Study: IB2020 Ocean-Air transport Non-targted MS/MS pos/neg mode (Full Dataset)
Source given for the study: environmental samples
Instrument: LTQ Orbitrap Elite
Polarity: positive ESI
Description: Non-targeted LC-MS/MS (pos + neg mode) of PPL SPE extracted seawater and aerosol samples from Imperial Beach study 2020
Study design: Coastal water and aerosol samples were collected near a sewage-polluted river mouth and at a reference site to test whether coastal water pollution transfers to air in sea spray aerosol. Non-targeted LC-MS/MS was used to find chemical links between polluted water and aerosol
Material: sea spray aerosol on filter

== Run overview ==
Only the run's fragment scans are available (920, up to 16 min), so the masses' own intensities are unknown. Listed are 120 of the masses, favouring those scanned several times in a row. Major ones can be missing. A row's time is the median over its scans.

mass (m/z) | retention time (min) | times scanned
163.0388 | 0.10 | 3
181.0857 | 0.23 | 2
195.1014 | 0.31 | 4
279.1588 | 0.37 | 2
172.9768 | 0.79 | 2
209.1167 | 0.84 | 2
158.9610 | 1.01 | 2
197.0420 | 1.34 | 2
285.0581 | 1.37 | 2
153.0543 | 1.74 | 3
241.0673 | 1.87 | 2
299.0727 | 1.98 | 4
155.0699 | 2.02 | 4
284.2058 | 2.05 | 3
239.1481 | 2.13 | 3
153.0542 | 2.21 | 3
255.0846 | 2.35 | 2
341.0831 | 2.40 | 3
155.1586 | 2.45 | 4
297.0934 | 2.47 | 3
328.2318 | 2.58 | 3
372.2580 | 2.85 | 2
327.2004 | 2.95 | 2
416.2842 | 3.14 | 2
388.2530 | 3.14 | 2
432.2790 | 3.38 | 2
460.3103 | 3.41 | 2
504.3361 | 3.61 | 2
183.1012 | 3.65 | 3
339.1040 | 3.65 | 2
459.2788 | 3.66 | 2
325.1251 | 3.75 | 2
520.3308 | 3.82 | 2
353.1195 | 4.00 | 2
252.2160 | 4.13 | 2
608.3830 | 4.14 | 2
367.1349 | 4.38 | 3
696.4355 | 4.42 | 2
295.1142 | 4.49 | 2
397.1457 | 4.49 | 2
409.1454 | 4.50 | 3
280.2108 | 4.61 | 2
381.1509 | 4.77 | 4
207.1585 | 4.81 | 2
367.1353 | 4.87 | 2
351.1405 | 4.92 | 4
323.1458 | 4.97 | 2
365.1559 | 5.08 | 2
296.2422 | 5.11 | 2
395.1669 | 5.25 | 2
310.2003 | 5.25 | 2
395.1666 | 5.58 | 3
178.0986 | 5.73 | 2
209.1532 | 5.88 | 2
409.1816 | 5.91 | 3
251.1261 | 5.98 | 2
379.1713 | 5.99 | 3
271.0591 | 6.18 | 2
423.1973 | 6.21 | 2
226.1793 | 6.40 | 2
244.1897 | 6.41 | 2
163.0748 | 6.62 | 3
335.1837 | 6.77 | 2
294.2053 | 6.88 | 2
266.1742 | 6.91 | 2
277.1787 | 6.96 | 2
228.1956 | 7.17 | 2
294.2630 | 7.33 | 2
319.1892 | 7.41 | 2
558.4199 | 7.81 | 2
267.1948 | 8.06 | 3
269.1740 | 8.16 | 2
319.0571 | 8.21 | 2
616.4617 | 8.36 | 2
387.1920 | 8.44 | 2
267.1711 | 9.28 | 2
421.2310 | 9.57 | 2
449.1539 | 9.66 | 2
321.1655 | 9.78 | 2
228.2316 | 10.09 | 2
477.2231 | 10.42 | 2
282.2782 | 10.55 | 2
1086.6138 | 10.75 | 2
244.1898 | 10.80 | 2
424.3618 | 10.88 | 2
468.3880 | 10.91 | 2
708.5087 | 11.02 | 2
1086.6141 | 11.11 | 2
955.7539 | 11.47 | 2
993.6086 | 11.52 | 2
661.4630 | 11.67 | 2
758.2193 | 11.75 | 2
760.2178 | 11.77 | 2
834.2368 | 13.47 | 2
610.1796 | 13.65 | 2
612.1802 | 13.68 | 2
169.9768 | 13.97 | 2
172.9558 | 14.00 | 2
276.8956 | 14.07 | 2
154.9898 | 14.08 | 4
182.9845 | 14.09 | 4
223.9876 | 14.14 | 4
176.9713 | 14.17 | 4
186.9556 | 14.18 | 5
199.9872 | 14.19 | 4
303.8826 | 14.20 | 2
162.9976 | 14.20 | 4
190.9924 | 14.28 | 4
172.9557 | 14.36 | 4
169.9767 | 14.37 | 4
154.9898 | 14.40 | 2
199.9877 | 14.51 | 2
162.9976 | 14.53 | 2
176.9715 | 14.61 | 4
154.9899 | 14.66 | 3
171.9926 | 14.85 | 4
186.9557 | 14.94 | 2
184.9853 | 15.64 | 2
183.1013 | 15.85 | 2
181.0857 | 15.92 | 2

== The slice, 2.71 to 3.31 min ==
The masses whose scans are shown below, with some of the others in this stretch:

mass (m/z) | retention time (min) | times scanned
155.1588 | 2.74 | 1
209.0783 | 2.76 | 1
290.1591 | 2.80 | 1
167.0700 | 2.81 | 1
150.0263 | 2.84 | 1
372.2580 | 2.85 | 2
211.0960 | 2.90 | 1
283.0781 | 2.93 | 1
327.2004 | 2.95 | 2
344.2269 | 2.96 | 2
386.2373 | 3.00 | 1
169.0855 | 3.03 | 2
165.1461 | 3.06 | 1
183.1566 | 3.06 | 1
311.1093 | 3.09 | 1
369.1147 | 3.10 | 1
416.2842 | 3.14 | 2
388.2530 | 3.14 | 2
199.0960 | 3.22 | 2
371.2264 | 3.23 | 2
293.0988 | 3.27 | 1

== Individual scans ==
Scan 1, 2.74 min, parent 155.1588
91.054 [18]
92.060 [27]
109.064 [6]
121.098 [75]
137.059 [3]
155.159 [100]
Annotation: Not annotated.

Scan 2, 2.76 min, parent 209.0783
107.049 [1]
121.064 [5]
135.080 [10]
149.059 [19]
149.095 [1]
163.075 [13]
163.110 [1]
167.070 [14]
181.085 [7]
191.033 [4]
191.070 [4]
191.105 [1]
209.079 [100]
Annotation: Likely formula C11H12O4 ([M+H]+, ion C11H13O4+).
Peak formulas, by exact mass: 107.049 = C7H7O+; 121.064 = C8H9O+ (C3H4O3 lost); 135.080 = C9H11O+ (C2H2O3 lost); 149.059 = C9H9O2+ (C2H4O2 lost); 163.075 = C10H11O2+ (CH2O2 lost); 167.070 = C9H11O3+ (C2H2O lost); 181.085 = C10H13O3+ (CO lost); 191.070 = C11H11O3+ (H2O lost); 209.079 = precursor

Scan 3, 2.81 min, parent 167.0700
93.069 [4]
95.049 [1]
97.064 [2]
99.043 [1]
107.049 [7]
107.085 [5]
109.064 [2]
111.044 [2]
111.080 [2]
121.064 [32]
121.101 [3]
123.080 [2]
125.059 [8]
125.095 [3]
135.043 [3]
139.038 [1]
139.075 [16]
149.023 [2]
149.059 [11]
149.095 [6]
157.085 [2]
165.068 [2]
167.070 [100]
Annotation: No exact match. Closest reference: 3,4-dihydroxyphenylglycol, OCC(O)c1ccc(O)c(O)c1 ([M+H-H2O]+ 153.0546), shifted by +14.0157 (+CH2). Ion formula C9H11O3+. Suggests one more CH2 (methylated form or homolog). The formula is firmer than the structure.
Peak formulas, by exact mass: 93.069 = C7H9+ (C2H2O3 lost); 95.049 = C6H7O+ (C3H4O2 lost); 97.064 = C6H9O+ (C3H2O2 lost); 107.049 = C7H7O+ (C2H4O2 lost); 109.064 = C7H9O+ (C2H2O2 lost); 111.044 = C6H7O2+ (C3H4O lost); 111.080 = C7H11O+ (C2O2 lost); 121.064 = C8H9O+ (CH2O2 lost); 125.059 = C7H9O2+ (C2H2O lost); 135.043 = C8H7O2+ (CH4O lost); 139.038 = C7H7O3+ (C2H4 lost); 139.075 = C8H11O2+ (CO lost); 149.059 = C9H9O2+ (H2O lost); 167.070 = precursor

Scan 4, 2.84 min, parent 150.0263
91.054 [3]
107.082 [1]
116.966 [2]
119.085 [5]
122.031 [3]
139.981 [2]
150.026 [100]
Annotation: Neutral losses: CO to 122.031.

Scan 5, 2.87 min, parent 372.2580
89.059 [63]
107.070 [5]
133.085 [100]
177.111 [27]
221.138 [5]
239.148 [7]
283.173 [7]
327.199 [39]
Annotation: Likely formula C16H34O8 ([M+NH4]+, ion C16H38NO8+). Likely class: Organooxygen compounds.
Peak formulas, by exact mass: 89.059 = C4H9O2+; 107.070 = C4H11O3+; 133.085 = C6H13O3+; 177.111 = C8H17O4+; 239.148 = C10H23O6+; 283.173 = C12H27O7+ (C4H11NO lost); 327.199 = C14H31O8+ (C2H7N lost)
Chance of each structure for C16H34O8 [M+NH4]+: CCOCCOCCOCCOCCOCCOCCOCCO 0.20; other 0.80

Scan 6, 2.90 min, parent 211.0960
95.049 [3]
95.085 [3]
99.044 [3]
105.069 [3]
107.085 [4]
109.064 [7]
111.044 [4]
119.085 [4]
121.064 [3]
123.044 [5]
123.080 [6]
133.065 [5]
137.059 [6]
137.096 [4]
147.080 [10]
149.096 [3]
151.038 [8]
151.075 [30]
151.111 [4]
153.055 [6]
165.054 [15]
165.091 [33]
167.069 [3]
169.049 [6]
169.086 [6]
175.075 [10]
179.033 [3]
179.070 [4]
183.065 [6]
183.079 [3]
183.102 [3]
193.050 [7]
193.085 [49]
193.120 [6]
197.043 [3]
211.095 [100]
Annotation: Likely formula C11H14O4 ([M+H]+, ion C11H15O4+).
Peak formulas, by exact mass: 95.049 = C6H7O+; 95.085 = C7H11+; 99.044 = C5H7O2+; 105.069 = C8H9+; 107.085 = C8H11+; 109.064 = C7H9O+; 111.044 = C6H7O2+; 119.085 = C9H11+ (C2H4O4 lost); 121.064 = C8H9O+ (C3H6O3 lost); 123.044 = C7H7O2+ (C4H8O2 lost); 123.080 = C8H11O+ (C3H4O3 lost); 133.065 = C9H9O+ (C2H6O3 lost); 137.059 = C8H9O2+ (C3H6O2 lost); 137.096 = C9H13O+ (C2H2O3 lost); 147.080 = C10H11O+ (CH2O2 + H2O lost); 149.096 = C10H13O+ (CH2O3 lost); 151.038 = C8H7O3+ (C3H8O lost); 151.075 = C9H11O2+ (C2H4O2 lost); 153.055 = C8H9O3+ (C3H6O lost); 165.054 = C9H9O3+ (C2H6O lost); 165.091 = C10H13O2+ (CH2O2 lost); 167.069 = C9H11O3+ (C2H4O lost); 169.049 = C8H9O4+ (C3H6 lost); 169.086 = C9H13O3+ (C2H2O lost); 175.075 = C11H11O2+ (2 H2O lost); 179.070 = C10H11O3+ (CH4O lost); 193.085 = C11H13O3+ (H2O lost); 211.095 = precursor

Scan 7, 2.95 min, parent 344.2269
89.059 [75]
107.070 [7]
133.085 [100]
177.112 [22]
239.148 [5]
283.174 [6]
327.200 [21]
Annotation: [M+NH4]+ of C14H30O8: heptaethylene glycol, OCCOCCOCCOCCOCCOCCOCCO. Likely class: Organooxygen compounds.
Peak formulas, by exact mass: 89.059 = C4H9O2+; 107.070 = C4H11O3+; 133.085 = C6H13O3+; 177.112 = C8H17O4+; 239.148 = C10H23O6+; 283.174 = C12H27O7+ (C2H7NO lost); 327.200 = C14H31O8+ (NH3 lost)
Chance of each structure for C14H30O8 [M+NH4]+: heptaethylene glycol, OCCOCCOCCOCCOCCOCCOCCO 0.96; other 0.04

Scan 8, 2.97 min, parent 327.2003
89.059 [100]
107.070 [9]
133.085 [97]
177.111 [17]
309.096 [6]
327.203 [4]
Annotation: Elutes with scan 7, and together they fit one molecule, C14H30O8, as [M+NH4]+ there and [M+H]+ here. That would make the ion C14H31O8+.
Peak formulas, by exact mass: 89.059 = C4H9O2+; 107.070 = C4H11O3+; 133.085 = C6H13O3+; 177.111 = C8H17O4+; 327.203 = precursor

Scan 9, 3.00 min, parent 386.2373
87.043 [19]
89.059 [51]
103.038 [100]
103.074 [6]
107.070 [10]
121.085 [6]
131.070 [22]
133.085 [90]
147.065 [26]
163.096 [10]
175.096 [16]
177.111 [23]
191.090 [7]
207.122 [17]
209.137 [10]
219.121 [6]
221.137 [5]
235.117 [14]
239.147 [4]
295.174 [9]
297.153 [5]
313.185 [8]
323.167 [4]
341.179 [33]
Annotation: Likely formula C16H32O9 ([M+NH4]+, ion C16H36NO9+).
Peak formulas, by exact mass: 87.043 = C4H7O2+; 89.059 = C4H9O2+; 103.038 = C4H7O3+; 103.074 = C5H11O2+; 107.070 = C4H11O3+; 121.085 = C5H13O3+; 131.070 = C6H11O3+; 133.085 = C6H13O3+; 147.065 = C6H11O4+; 163.096 = C7H15O4+; 175.096 = C8H15O4+; 177.111 = C8H17O4+; 191.090 = C8H15O5+; 207.122 = C9H19O5+; 209.137 = C9H21O5+; 221.137 = C10H21O5+; 239.147 = C10H23O6+; 295.174 = C13H27O7+ (C3H9NO2 lost); 297.153 = C12H25O8+ (C4H11NO lost); 313.185 = C13H29O8+ (C3H7NO lost); 341.179 = C14H29O9+ (C2H7N lost)
Chance of each structure for C16H32O9 [M+NH4]+: CCOC(=O)COCCOCCOCCOCCOCCOCCO 0.14; other 0.86

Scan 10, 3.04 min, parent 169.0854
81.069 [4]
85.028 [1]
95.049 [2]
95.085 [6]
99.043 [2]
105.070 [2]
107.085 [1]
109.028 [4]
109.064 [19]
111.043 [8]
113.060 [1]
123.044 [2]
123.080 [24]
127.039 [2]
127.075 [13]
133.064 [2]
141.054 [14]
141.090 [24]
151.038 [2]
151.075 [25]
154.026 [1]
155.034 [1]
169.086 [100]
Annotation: Likely formula C9H12O3 ([M+H]+, ion C9H13O3+).
Peak formulas, by exact mass: 81.069 = C6H9+ (C3H4O3 lost); 85.028 = C4H5O2+ (C5H8O lost); 95.049 = C6H7O+ (C3H6O2 lost); 95.085 = C7H11+ (C2H2O3 lost); 99.043 = C5H7O2+ (C4H6O lost); 105.070 = C8H9+ (CH2O2 + H2O lost); 107.085 = C8H11+ (CH2O3 lost); 109.028 = C6H5O2+ (C3H8O lost); 109.064 = C7H9O+ (C2H4O2 lost); 111.043 = C6H7O2+ (C3H6O lost); 113.060 = C6H9O2+ (C3H4O lost); 123.044 = C7H7O2+ (C2H6O lost); 123.080 = C8H11O+ (CH2O2 lost); 127.039 = C6H7O3+ (C3H6 lost); 127.075 = C7H11O2+ (C2H2O lost); 133.064 = C9H9O+ (2 H2O lost); 141.054 = C7H9O3+ (C2H4 lost); 141.090 = C8H13O2+ (CO lost); 151.075 = C9H11O2+ (H2O lost); 169.086 = precursor
Chance of each structure for C9H12O3 [M+H]+: 3-methyl-2-(3-oxobutyl)-2H-furan-5-one, CC(=O)CCC1OC(=O)C=C1C 0.13; 3,5-dimethyl-5-(2-oxopropyl)furan-2-one, CC(=O)CC1(C)C=C(C)C(=O)O1 0.04; 8-oxaspiro[4.5]decane-7,9-dione, O=C1CC2(CCCC2)CC(=O)O1 0.03; other 0.80

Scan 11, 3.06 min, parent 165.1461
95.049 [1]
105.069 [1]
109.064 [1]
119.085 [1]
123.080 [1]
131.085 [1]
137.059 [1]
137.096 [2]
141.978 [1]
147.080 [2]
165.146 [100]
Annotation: Best ion formula, uncertain: C11H18N+. What was isolated is the M+1 isotope of that ion.

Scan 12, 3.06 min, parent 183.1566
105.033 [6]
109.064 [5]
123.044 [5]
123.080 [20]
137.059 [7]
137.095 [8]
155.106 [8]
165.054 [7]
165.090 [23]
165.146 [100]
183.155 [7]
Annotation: Neutral losses: H2O to 165.146.

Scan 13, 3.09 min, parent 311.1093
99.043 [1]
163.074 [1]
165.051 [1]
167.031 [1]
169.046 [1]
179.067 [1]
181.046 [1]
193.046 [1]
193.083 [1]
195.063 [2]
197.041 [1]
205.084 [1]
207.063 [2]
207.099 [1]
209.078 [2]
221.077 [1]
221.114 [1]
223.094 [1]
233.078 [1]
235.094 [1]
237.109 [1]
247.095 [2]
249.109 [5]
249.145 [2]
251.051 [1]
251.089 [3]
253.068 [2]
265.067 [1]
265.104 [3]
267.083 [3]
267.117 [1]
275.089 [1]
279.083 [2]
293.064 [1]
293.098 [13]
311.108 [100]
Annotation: Best ion formula, uncertain: C13H20NaO7+. Another ion of the same compound would help confirm this.
Peak formulas, by exact mass: 99.043 = C5H7O2+; 163.074 = C10H11O2+; 165.051 = C7H10NaO3+; 167.031 = C6H8NaO4+; 169.046 = C6H10NaO4+; 179.067 = C8H12NaO3+; 181.046 = C7H10NaO4+; 193.046 = C8H10NaO4+; 193.083 = C9H14NaO3+; 197.041 = C7H10NaO5+; 205.084 = C12H13O3+; 207.099 = C10H16NaO3+; 209.078 = C9H14NaO4+; 221.077 = C10H14NaO4+ (C3H6O3 lost); 221.114 = C11H18NaO3+ (C2H2O4 lost); 223.094 = C10H16NaO4+ (C3H4O3 lost); 233.078 = C11H14NaO4+ (C2H6O3 lost); 235.094 = C11H16NaO4+ (C2H4O3 lost); 237.109 = C11H18NaO4+ (C2H2O3 lost); 249.109 = C12H18NaO4+ (CH2O3 lost); 251.051 = C10H12NaO6+ (C3H8O lost); 253.068 = C10H14NaO6+ (C3H6O lost); 265.067 = C11H14NaO6+ (C2H6O lost); 265.104 = C12H18NaO5+ (CH2O2 lost); 267.083 = C11H16NaO6+ (C2H4O lost); 279.083 = C12H16NaO6+ (CH4O lost); 293.098 = C13H18NaO6+ (H2O lost); 311.108 = precursor

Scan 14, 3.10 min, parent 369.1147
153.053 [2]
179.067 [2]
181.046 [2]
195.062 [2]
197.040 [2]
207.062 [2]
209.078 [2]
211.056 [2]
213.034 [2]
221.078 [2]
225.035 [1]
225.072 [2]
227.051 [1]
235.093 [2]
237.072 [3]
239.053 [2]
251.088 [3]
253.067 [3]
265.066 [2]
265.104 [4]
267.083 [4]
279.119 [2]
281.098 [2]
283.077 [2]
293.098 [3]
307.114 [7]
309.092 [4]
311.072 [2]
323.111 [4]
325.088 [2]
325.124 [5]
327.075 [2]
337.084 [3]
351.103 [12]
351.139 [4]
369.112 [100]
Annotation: Likely formula C15H22O9 ([M+Na]+, ion C15H22NaO9+).
Peak formulas, by exact mass: 179.067 = C8H12NaO3+; 181.046 = C7H10NaO4+; 195.062 = C8H12NaO4+; 197.040 = C7H10NaO5+; 207.062 = C9H12NaO4+; 209.078 = C9H14NaO4+; 211.056 = C8H12NaO5+; 221.078 = C10H14NaO4+; 225.035 = C8H10NaO6+; 225.072 = C9H14NaO5+; 227.051 = C8H12NaO6+; 235.093 = C11H16NaO4+; 237.072 = C10H14NaO5+; 251.088 = C11H16NaO5+; 253.067 = C10H14NaO6+; 265.104 = C12H18NaO5+; 267.083 = C11H16NaO6+; 279.119 = C13H20NaO5+ (C2H2O4 lost); 281.098 = C12H18NaO6+ (C3H4O3 lost); 283.077 = C11H16NaO7+ (C4H6O2 lost); 293.098 = C13H18NaO6+ (C2H4O3 lost); 307.114 = C14H20NaO6+ (CH2O3 lost); 311.072 = C12H16NaO8+ (C3H6O lost); 325.088 = C13H18NaO8+ (C2H4O lost); 325.124 = C14H22NaO7+ (CO2 lost); 351.103 = C15H20NaO8+ (H2O lost); 369.112 = precursor

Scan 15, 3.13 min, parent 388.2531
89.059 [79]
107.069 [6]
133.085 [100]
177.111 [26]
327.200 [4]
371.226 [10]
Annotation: [M+NH4]+ of C16H34O9: Octaethylene glycol, OCCOCCOCCOCCOCCOCCOCCOCCO. Likely class: Organooxygen compounds.
Peak formulas, by exact mass: 89.059 = C4H9O2+; 107.069 = C4H11O3+; 133.085 = C6H13O3+; 177.111 = C8H17O4+; 327.200 = C14H31O8+ (C2H7NO lost); 371.226 = C16H35O9+ (NH3 lost)
Chance of each structure for C16H34O9 [M+NH4]+: Octaethylene glycol, OCCOCCOCCOCCOCCOCCOCCOCCO 0.90; other 0.10

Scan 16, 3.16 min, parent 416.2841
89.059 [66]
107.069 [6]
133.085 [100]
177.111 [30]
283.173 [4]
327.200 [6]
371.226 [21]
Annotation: Likely formula C18H38O9 ([M+NH4]+, ion C18H42NO9+). Likely class: Organooxygen compounds.
Peak formulas, by exact mass: 89.059 = C4H9O2+; 107.069 = C4H11O3+; 133.085 = C6H13O3+; 177.111 = C8H17O4+; 283.173 = C12H27O7+; 327.200 = C14H31O8+ (C4H11NO lost); 371.226 = C16H35O9+ (C2H7N lost)
Chance of each structure for C18H38O9 [M+NH4]+: 3,6,9,12,15,18,21,24-octaoxahexacosan-1-ol, CCOCCOCCOCCOCCOCCOCCOCCOCCO 0.41; other 0.59

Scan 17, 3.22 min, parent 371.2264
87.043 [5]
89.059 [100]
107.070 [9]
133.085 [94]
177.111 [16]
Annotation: Ion formula C16H35O9+; adduct and structure open. Likely class: Organooxygen compounds.
Peak formulas, by exact mass: 87.043 = C4H7O2+; 89.059 = C4H9O2+; 107.070 = C4H11O3+; 133.085 = C6H13O3+; 177.111 = C8H17O4+

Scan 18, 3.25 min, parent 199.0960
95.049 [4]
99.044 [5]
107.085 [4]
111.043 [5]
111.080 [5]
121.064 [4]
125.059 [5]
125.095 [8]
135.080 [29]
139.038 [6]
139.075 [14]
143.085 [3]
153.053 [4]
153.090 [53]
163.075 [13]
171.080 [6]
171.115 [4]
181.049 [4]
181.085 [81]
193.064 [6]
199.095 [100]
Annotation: Likely formula C10H14O4 ([M+H]+, ion C10H15O4+).
Peak formulas, by exact mass: 95.049 = C6H7O+; 99.044 = C5H7O2+; 107.085 = C8H11+ (C2H4O4 lost); 111.043 = C6H7O2+ (C4H8O2 lost); 111.080 = C7H11O+ (C3H4O3 lost); 121.064 = C8H9O+ (C2H6O3 lost); 125.059 = C7H9O2+ (C3H6O2 lost); 125.095 = C8H13O+ (C2H2O3 lost); 135.080 = C9H11O+ (CH2O2 + H2O lost); 139.038 = C7H7O3+ (C3H8O lost); 139.075 = C8H11O2+ (C2H4O2 lost); 153.053 = C8H9O3+ (C2H6O lost); 153.090 = C9H13O2+ (CH2O2 lost); 163.075 = C10H11O2+ (2 H2O lost); 181.085 = C10H13O3+ (H2O lost); 199.095 = precursor

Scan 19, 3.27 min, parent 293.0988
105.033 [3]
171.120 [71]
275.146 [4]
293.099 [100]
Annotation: Best ion formula, uncertain: C13H18NaO6+. Another ion of the same compound would help confirm this.

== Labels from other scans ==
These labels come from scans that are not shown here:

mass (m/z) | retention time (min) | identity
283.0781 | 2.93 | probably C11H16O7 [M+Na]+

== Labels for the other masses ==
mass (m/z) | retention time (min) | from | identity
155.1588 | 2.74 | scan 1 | no label
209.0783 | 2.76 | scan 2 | probably C11H12O4 [M+H]+
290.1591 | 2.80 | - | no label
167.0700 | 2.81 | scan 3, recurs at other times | C9H11O3+ (perhaps background, or a peak's tail)
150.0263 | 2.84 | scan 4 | no label
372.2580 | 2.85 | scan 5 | probably C16H34O8 [M+NH4]+, in a PEG-type series, so probably a contaminant
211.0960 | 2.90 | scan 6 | probably C11H14O4 [M+H]+
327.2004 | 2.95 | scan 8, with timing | probably [M+H]+ of the molecule that gives 344.2269 (heptaethylene glycol), usually a lab contaminant
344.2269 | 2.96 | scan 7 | heptaethylene glycol, C14H30O8 [M+NH4]+, usually a lab contaminant
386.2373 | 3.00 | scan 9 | probably C16H32O9 [M+NH4]+
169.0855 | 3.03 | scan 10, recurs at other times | probably C9H12O3 [M+H]+ (perhaps background, or a peak's tail)
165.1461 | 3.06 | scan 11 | perhaps an isotope peak of C11H18N+
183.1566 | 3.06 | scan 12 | no label
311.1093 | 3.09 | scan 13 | tentatively C13H20NaO7+
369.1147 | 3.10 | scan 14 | probably C15H22O9 [M+Na]+
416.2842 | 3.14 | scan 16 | probably C18H38O9 [M+NH4]+, in a PEG-type series, so probably a contaminant
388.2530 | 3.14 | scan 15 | Octaethylene glycol, C16H34O9 [M+NH4]+, usually a lab contaminant
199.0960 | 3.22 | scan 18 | probably C10H14O4 [M+H]+
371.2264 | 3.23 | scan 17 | C16H35O9+, in a PEG-type series, so probably a contaminant
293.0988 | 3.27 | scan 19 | tentatively C13H18NaO6+

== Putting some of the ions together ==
- At 2.96 min, 2 masses probably come from one molecule, heptaethylene glycol (C14H30O8), usually a lab contaminant: 344.2269 [M+NH4]+ and 327.2004 [M+H]+.